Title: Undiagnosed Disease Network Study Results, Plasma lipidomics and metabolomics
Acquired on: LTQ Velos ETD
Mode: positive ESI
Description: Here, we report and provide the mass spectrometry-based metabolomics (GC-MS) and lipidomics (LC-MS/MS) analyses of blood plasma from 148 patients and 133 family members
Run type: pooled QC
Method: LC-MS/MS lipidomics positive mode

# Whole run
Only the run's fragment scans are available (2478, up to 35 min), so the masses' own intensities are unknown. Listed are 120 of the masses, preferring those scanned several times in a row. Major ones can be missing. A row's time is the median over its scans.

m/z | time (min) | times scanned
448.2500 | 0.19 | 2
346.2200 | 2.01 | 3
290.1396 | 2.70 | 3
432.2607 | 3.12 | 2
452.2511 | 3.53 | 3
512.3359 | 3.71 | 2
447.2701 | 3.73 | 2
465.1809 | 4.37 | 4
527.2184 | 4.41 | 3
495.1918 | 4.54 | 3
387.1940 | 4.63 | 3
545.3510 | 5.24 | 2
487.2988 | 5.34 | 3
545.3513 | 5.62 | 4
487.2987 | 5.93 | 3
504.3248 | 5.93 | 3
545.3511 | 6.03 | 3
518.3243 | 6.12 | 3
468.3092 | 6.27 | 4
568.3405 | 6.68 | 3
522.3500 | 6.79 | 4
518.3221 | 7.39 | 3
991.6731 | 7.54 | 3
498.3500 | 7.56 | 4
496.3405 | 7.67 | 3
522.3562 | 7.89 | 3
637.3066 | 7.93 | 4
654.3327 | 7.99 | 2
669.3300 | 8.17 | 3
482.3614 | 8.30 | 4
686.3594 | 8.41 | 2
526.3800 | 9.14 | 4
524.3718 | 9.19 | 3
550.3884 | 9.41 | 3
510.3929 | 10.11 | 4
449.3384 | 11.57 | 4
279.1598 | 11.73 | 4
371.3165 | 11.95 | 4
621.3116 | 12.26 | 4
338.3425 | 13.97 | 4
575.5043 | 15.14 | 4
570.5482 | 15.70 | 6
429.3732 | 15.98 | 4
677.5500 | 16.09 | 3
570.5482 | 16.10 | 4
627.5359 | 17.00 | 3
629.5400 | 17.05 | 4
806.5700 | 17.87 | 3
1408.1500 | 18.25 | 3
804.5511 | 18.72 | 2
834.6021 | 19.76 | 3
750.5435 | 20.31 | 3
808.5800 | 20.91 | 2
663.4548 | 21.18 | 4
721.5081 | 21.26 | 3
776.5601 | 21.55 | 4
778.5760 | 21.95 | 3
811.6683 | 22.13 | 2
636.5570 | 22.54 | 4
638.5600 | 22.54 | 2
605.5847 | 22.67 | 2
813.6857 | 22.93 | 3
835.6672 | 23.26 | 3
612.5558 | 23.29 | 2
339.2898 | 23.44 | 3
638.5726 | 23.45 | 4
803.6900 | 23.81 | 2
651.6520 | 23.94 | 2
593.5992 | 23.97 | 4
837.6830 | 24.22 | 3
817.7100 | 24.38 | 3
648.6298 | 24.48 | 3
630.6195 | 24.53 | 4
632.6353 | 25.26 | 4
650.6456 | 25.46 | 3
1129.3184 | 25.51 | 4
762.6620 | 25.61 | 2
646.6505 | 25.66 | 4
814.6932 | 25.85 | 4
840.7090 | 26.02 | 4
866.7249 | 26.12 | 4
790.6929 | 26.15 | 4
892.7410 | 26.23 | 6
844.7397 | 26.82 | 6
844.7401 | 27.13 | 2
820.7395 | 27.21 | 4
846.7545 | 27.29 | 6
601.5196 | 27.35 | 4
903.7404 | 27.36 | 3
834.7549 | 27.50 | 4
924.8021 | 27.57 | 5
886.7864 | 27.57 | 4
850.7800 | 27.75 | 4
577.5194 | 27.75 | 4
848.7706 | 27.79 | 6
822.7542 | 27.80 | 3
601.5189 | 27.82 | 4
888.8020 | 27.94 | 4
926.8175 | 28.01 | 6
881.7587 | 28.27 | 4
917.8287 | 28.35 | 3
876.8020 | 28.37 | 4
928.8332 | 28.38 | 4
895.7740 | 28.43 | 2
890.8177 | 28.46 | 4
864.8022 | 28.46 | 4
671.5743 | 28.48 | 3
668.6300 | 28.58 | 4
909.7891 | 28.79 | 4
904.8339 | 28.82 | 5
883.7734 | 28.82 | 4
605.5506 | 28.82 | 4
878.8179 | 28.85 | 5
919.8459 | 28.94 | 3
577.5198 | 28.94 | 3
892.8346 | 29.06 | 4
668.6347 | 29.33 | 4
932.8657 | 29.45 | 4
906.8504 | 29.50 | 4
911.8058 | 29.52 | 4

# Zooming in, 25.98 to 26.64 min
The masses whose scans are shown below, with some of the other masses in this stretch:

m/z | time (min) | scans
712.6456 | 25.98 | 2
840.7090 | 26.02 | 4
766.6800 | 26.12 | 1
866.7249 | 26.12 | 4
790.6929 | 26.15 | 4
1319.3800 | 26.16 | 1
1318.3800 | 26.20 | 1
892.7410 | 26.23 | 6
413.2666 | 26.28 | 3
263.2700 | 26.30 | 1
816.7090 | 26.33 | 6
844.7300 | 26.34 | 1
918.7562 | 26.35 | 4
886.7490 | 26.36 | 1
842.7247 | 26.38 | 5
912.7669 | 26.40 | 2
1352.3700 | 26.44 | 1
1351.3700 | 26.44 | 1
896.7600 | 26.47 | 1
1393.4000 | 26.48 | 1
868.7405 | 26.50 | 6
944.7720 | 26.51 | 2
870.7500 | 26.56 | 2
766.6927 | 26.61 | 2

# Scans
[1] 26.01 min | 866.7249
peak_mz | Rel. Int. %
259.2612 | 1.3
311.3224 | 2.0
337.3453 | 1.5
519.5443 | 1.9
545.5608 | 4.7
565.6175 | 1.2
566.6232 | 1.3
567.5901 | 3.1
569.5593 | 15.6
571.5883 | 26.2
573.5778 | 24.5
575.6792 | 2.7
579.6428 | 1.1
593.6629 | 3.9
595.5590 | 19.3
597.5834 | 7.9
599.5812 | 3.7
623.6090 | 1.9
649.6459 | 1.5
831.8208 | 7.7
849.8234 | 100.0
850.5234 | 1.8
Ion formula probably C55H96NO6+. This scan alone may not settle the call. Some main peaks are unassigned, so the spectrum may be mixed.

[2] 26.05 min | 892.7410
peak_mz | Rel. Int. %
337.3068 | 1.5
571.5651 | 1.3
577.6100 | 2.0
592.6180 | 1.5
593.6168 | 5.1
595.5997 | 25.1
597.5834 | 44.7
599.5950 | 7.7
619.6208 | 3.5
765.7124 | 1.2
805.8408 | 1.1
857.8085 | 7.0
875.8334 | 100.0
Ion formula probably C57H98NO6+. Some main peaks are unassigned, so the spectrum may be mixed.

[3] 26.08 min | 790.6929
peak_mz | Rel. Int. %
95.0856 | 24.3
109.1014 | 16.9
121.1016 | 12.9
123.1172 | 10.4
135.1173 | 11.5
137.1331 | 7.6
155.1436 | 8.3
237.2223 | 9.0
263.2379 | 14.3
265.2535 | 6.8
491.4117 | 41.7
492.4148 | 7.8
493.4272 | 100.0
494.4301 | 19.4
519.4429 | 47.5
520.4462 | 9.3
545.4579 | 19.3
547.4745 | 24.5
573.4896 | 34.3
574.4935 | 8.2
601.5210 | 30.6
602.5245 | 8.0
Level 3: TG 46:3 | C49H88O6 | [M+NH4]+.
Assigned peaks: 601.5210 C39H69O4+; 573.4896 C37H65O4+; 547.4745 C35H63O4+; 545.4579 C35H61O4+; 519.4429 C33H59O4+; 493.4272 C31H57O4+; 491.4117 C31H55O4+; 265.2535 C18H33O+; 263.2379 C18H31O+; 237.2223 C16H29O+; 155.1436 C10H19O+; 137.1331 C10H17+; 135.1173 C10H15+; 123.1172 C9H15+; 121.1016 C9H13+; 109.1014 C8H13+; 95.0856 C7H11+

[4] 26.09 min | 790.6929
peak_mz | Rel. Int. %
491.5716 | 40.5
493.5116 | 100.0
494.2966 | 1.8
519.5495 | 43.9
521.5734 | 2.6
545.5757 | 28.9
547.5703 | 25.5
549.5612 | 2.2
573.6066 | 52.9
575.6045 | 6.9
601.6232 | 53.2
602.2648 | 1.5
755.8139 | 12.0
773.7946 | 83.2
Ion formula C49H92NO6+; adduct and structure open. This scan alone may not settle the call.

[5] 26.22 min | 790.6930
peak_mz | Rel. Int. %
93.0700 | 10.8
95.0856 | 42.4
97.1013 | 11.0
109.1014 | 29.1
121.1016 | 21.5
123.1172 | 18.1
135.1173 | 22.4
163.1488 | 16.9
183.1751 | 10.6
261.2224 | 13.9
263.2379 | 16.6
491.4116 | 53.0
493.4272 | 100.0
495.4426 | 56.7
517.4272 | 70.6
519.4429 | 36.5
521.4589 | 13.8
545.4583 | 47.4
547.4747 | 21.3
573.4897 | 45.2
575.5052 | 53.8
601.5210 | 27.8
Lipid: TG 46:3 (C49H88O6, [M+NH4]+).
Assigned peaks: 601.5210 C39H69O4+; 575.5052 C37H67O4+; 573.4897 C37H65O4+; 547.4747 C35H63O4+; 545.4583 C35H61O4+; 521.4589 C33H61O4+; 519.4429 C33H59O4+; 517.4272 C33H57O4+; 495.4426 C31H59O4+; 493.4272 C31H57O4+; 491.4116 C31H55O4+; 263.2379 C18H31O+; 261.2224 C18H29O+; 183.1751 C12H23O+; 163.1488 C12H19+; 135.1173 C10H15+; 123.1172 C9H15+; 121.1016 C9H13+; 109.1014 C8H13+; 97.1013 C7H13+; 95.0856 C7H11+; 93.0700 C7H9+

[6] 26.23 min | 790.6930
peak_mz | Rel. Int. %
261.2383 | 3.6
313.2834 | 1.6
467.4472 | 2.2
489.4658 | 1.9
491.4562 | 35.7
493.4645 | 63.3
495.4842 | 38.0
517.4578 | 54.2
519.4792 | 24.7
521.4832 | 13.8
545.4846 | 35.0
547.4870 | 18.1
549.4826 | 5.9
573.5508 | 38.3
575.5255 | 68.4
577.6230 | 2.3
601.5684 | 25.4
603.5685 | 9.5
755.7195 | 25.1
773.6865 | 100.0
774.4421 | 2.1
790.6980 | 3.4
Ion formula C49H92NO6+; adduct and structure open. This scan alone may not settle the call. Estimated probability 0.93.
Assigned peaks: 790.6980 C49H92NO6+ (precursor); 773.6865 C49H91NO5+•; 575.5255 C34H71O6+; 573.5508 C38H71NO2+•; 519.4792 C34H63O3+; 493.4645 C32H61O3+

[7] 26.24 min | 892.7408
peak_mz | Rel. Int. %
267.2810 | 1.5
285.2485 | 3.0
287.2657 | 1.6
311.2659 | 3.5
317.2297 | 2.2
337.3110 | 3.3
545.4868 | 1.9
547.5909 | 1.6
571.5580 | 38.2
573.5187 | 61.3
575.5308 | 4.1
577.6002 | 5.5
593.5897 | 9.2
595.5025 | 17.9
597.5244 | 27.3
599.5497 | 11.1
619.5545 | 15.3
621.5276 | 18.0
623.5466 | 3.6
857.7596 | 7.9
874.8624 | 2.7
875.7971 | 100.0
Ion formula probably C57H98NO6+. This scan alone may not settle the call.

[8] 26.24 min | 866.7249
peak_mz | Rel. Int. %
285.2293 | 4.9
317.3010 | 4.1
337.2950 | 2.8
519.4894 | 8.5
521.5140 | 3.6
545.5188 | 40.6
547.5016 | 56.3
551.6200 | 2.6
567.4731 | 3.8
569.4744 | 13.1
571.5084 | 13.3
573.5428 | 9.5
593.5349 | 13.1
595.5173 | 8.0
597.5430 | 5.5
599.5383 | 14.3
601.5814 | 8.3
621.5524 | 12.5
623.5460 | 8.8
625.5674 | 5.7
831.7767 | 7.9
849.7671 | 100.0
Ion formula probably C55H96NO6+.

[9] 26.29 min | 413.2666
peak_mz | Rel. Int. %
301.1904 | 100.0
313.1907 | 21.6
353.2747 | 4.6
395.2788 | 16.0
Ion formula probably C24H38NaO4+. This scan alone may not settle the call.

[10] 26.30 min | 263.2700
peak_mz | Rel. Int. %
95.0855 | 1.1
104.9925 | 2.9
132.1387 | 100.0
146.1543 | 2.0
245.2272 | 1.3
Ion formula probably C14H35N2O2+. Estimated probability 0.74.
Assigned peaks: 132.1387 C7H18NO+

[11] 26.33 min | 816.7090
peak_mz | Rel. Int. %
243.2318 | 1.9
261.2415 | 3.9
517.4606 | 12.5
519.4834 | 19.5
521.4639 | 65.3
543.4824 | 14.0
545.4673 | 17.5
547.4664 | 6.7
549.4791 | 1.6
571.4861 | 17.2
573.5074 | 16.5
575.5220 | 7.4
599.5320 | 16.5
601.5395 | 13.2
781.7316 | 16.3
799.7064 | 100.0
Ion formula C51H94NO6+; adduct and structure open. Estimated probability 1.00.
Assigned peaks: 799.7064 C51H93NO5+•; 601.5395 C36H73O6+; 573.5074 C34H69O6+; 517.4606 C34H61O3+

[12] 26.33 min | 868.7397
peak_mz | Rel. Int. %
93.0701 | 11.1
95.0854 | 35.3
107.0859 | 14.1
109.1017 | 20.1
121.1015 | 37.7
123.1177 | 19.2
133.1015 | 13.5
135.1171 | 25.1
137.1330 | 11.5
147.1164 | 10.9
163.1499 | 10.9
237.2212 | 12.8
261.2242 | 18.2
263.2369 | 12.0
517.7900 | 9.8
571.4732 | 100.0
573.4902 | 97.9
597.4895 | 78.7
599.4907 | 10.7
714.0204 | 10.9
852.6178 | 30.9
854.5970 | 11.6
Lipid: TG 52:6 (C55H94O6, [M+NH4]+).
Assigned peaks: 599.4907 C38H65NO4+•; 597.4895 C39H65O4+; 573.4902 C37H65O4+; 571.4732 C37H63O4+; 263.2369 C18H31O+; 237.2212 C16H29O+; 147.1164 C11H15+; 137.1330 C10H17+; 135.1171 C10H15+; 133.1015 C10H13+; 123.1177 C9H15+; 121.1015 C9H13+; 109.1017 C8H13+; 107.0859 C8H11+; 95.0854 C7H11+; 93.0701 C7H9+

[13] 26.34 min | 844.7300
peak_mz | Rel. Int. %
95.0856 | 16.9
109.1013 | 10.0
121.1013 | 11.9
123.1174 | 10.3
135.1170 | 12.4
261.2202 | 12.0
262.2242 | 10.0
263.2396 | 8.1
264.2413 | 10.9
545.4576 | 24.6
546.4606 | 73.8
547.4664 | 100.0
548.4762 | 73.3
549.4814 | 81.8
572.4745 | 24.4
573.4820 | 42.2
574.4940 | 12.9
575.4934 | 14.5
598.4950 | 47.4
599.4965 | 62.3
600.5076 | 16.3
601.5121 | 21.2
Ion formula C53H96NO6+; adduct and structure open. The selected precursor is its M+2 isotope peak.

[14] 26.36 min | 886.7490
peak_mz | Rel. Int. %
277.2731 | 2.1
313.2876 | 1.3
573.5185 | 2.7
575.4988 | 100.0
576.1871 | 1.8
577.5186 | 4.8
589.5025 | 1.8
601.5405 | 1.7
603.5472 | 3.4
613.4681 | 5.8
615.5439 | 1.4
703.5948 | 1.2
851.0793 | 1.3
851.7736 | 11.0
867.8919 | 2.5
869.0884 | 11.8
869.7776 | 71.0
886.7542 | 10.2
Ion formula probably C55H100NO7+. This scan alone may not settle the call.

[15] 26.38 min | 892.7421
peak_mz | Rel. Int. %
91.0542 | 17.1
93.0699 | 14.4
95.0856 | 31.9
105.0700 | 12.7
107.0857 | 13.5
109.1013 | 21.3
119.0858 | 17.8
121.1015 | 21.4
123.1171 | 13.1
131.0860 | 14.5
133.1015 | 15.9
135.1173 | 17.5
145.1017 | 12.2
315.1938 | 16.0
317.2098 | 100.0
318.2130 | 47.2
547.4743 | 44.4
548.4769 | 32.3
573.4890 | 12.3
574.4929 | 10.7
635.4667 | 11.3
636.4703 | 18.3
Ion formula C57H98NO6+; adduct and structure open. Estimated probability 0.91.
Assigned peaks: 635.4667 C41H63O5+; 573.4890 C37H65O4+; 547.4743 C35H63O4+; 145.1017 C11H13+; 135.1173 C10H15+; 133.1015 C10H13+; 131.0860 C10H11+; 123.1171 C9H15+; 121.1015 C9H13+; 119.0858 C9H11+; 109.1013 C8H13+; 107.0857 C8H11+; 105.0700 C8H9+; 95.0856 C7H11+; 93.0699 C7H9+; 91.0542 C7H7+

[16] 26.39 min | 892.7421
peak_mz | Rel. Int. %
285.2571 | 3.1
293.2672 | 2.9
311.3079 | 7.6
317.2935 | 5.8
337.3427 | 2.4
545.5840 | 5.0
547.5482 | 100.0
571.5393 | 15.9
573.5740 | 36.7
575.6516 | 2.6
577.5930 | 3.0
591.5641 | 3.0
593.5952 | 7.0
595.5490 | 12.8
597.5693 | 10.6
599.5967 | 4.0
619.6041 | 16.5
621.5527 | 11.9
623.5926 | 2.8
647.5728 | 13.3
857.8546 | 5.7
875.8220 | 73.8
Ion formula probably C57H98NO6+.

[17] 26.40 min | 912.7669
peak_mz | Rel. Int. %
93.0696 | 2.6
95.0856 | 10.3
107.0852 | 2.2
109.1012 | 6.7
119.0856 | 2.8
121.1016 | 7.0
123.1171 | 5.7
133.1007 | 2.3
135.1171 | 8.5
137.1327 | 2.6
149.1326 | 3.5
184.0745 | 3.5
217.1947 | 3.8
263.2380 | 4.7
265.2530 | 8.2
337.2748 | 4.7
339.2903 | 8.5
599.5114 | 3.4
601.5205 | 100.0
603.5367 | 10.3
Ion formula probably C57H102NO7+.
Assigned peaks: 603.5367 C39H71O4+; 601.5205 C39H69O4+; 339.2903 C21H39O3+; 337.2748 C21H37O3+; 265.2530 C18H33O+; 263.2380 C18H31O+; 135.1171 C10H15+; 123.1171 C9H15+; 121.1016 C9H13+; 109.1012 C8H13+; 95.0856 C7H11+

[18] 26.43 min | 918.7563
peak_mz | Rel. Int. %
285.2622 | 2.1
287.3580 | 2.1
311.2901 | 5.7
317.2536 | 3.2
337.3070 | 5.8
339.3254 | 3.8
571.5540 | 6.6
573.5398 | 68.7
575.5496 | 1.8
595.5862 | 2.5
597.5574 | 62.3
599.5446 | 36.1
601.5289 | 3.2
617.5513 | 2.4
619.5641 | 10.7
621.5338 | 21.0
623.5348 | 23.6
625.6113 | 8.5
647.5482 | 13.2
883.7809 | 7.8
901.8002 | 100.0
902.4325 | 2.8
Ion formula probably C59H100NO6+.

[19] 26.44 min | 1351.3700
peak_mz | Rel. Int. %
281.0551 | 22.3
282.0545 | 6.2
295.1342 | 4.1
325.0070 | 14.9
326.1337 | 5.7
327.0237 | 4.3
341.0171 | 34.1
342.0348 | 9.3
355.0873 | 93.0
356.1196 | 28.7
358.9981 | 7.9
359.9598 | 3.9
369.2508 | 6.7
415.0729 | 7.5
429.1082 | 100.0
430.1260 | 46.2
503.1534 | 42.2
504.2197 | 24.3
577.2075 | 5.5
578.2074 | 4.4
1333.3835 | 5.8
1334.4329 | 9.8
Reads as siloxane background ion. This scan alone may not settle the call. Estimated probability 0.93.

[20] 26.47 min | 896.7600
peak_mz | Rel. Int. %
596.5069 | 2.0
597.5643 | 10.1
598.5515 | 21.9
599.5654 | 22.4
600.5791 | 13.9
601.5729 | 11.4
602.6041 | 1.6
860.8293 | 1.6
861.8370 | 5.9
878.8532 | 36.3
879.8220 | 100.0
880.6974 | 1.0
Ion formula probably C57H100NO6+. The selected precursor is its M+2 isotope peak.

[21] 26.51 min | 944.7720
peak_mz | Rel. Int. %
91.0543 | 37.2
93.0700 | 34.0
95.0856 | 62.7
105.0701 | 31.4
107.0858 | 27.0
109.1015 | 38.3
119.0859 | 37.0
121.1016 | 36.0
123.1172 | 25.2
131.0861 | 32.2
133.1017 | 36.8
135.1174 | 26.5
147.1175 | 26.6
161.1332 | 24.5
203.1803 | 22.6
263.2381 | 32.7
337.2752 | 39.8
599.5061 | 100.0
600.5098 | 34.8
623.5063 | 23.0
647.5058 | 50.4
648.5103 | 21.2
Level 3: TG 58:10 | C61H98O6 | [M+NH4]+.
Assigned peaks: 647.5058 C43H67O4+; 623.5063 C41H67O4+; 599.5061 C39H67O4+; 337.2752 C21H37O3+; 263.2381 C18H31O+; 203.1803 C15H23+; 161.1332 C12H17+; 147.1175 C11H15+; 135.1174 C10H15+; 133.1017 C10H13+; 131.0861 C10H11+; 123.1172 C9H15+; 121.1016 C9H13+; 119.0859 C9H11+; 109.1015 C8H13+; 107.0858 C8H11+; 105.0701 C8H9+; 95.0856 C7H11+; 93.0700 C7H9+; 91.0543 C7H7+

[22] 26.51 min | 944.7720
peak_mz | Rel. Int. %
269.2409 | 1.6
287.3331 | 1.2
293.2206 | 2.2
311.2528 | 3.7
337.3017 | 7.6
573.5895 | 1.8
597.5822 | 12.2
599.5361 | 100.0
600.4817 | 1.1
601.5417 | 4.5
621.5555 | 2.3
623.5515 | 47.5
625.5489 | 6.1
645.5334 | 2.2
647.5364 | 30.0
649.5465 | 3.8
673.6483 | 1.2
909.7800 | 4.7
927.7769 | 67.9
Ion formula C61H102NO6+; adduct and structure open. This scan alone may not settle the call.

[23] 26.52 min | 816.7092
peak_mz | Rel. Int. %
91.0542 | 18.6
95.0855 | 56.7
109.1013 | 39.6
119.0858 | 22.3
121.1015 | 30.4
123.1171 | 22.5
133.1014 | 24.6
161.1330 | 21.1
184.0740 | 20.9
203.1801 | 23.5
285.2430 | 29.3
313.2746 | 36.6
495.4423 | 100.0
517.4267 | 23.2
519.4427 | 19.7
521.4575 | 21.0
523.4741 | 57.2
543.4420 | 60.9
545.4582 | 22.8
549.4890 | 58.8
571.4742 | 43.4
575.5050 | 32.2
Lipid: TG 48:4 (C51H90O6, [M+NH4]+).
Assigned peaks: 575.5050 C37H67O4+; 571.4742 C37H63O4+; 549.4890 C35H65O4+; 545.4582 C35H61O4+; 543.4420 C35H59O4+; 523.4741 C33H63O4+; 521.4575 C33H61O4+; 519.4427 C33H59O4+; 517.4267 C33H57O4+; 495.4423 C31H59O4+; 313.2746 C19H37O3+; 285.2430 C17H33O3+; 203.1801 C15H23+; 161.1330 C12H17+; 133.1014 C10H13+; 123.1171 C9H15+; 121.1015 C9H13+; 119.0858 C9H11+; 109.1013 C8H13+; 95.0855 C7H11+; 91.0542 C7H7+

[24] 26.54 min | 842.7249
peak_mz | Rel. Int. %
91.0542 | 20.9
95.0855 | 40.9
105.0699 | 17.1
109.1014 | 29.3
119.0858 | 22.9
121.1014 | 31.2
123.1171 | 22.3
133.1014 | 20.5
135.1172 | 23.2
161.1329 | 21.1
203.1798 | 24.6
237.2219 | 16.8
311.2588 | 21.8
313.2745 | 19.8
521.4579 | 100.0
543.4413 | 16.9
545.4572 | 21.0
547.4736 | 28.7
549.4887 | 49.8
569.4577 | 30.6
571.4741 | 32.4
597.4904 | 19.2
[M+NH4]+ of TG 50:5, C53H92O6 (rule-based lipid annotation).
Assigned peaks: 597.4904 C39H65O4+; 571.4741 C37H63O4+; 569.4577 C37H61O4+; 549.4887 C35H65O4+; 547.4736 C35H63O4+; 545.4572 C35H61O4+; 543.4413 C35H59O4+; 521.4579 C33H61O4+; 313.2745 C19H37O3+; 311.2588 C19H35O3+; 237.2219 C16H29O+; 203.1798 C15H23+; 161.1329 C12H17+; 135.1172 C10H15+; 133.1014 C10H13+; 123.1171 C9H15+; 121.1014 C9H13+; 119.0858 C9H11+; 109.1014 C8H13+; 105.0699 C8H9+; 95.0855 C7H11+; 91.0542 C7H7+

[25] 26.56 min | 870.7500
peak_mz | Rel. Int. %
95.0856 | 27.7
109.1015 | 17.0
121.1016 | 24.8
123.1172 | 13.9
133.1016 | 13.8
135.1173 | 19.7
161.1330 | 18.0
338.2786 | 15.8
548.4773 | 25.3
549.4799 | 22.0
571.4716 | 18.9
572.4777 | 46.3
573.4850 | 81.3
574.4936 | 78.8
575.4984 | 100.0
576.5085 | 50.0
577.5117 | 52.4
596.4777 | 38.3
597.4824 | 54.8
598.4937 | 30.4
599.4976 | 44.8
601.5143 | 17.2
Ion formula C55H100NO6+; adduct and structure open. This scan alone may not settle the call.

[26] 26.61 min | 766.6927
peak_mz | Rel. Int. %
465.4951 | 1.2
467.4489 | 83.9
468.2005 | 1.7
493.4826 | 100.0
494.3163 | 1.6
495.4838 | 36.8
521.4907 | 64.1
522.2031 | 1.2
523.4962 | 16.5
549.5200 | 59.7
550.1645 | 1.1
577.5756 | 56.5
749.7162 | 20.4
Ion formula C47H92NO6+; adduct and structure open. This scan alone may not settle the call.

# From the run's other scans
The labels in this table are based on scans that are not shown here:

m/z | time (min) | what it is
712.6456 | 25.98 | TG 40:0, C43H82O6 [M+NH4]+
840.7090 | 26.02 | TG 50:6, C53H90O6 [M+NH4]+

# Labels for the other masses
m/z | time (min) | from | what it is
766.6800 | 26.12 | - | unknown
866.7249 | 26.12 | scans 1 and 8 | tentatively C55H96NO6+ (the spectrum may be mixed)
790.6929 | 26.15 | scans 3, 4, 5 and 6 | TG 46:3, C49H88O6 [M+NH4]+
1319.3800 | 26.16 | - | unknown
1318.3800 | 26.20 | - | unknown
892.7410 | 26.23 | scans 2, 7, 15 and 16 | tentatively C57H98NO6+ (the spectrum may be mixed)
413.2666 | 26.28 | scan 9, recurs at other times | tentatively C24H38NaO4+ (perhaps background, or a peak's tail)
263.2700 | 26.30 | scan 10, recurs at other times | tentatively C14H35N2O2+ (perhaps background, or a peak's tail)
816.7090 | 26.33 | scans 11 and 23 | TG 48:4, C51H90O6 [M+NH4]+
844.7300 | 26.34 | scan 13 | perhaps an isotope peak of C53H96NO6+
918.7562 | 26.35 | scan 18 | tentatively C59H100NO6+
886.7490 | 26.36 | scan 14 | tentatively C55H100NO7+
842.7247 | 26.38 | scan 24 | TG 50:5, C53H92O6 [M+NH4]+
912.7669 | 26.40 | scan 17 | tentatively C57H102NO7+
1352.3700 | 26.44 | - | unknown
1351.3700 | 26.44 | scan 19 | probably a siloxane background ion
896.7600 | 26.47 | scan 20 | perhaps an isotope peak of C57H100NO6+
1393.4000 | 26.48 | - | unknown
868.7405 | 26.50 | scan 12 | TG 52:6, C55H94O6 [M+NH4]+
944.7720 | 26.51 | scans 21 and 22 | TG 58:10, C61H98O6 [M+NH4]+
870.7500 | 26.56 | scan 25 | probably C55H100NO6+
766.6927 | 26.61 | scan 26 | probably C47H92NO6+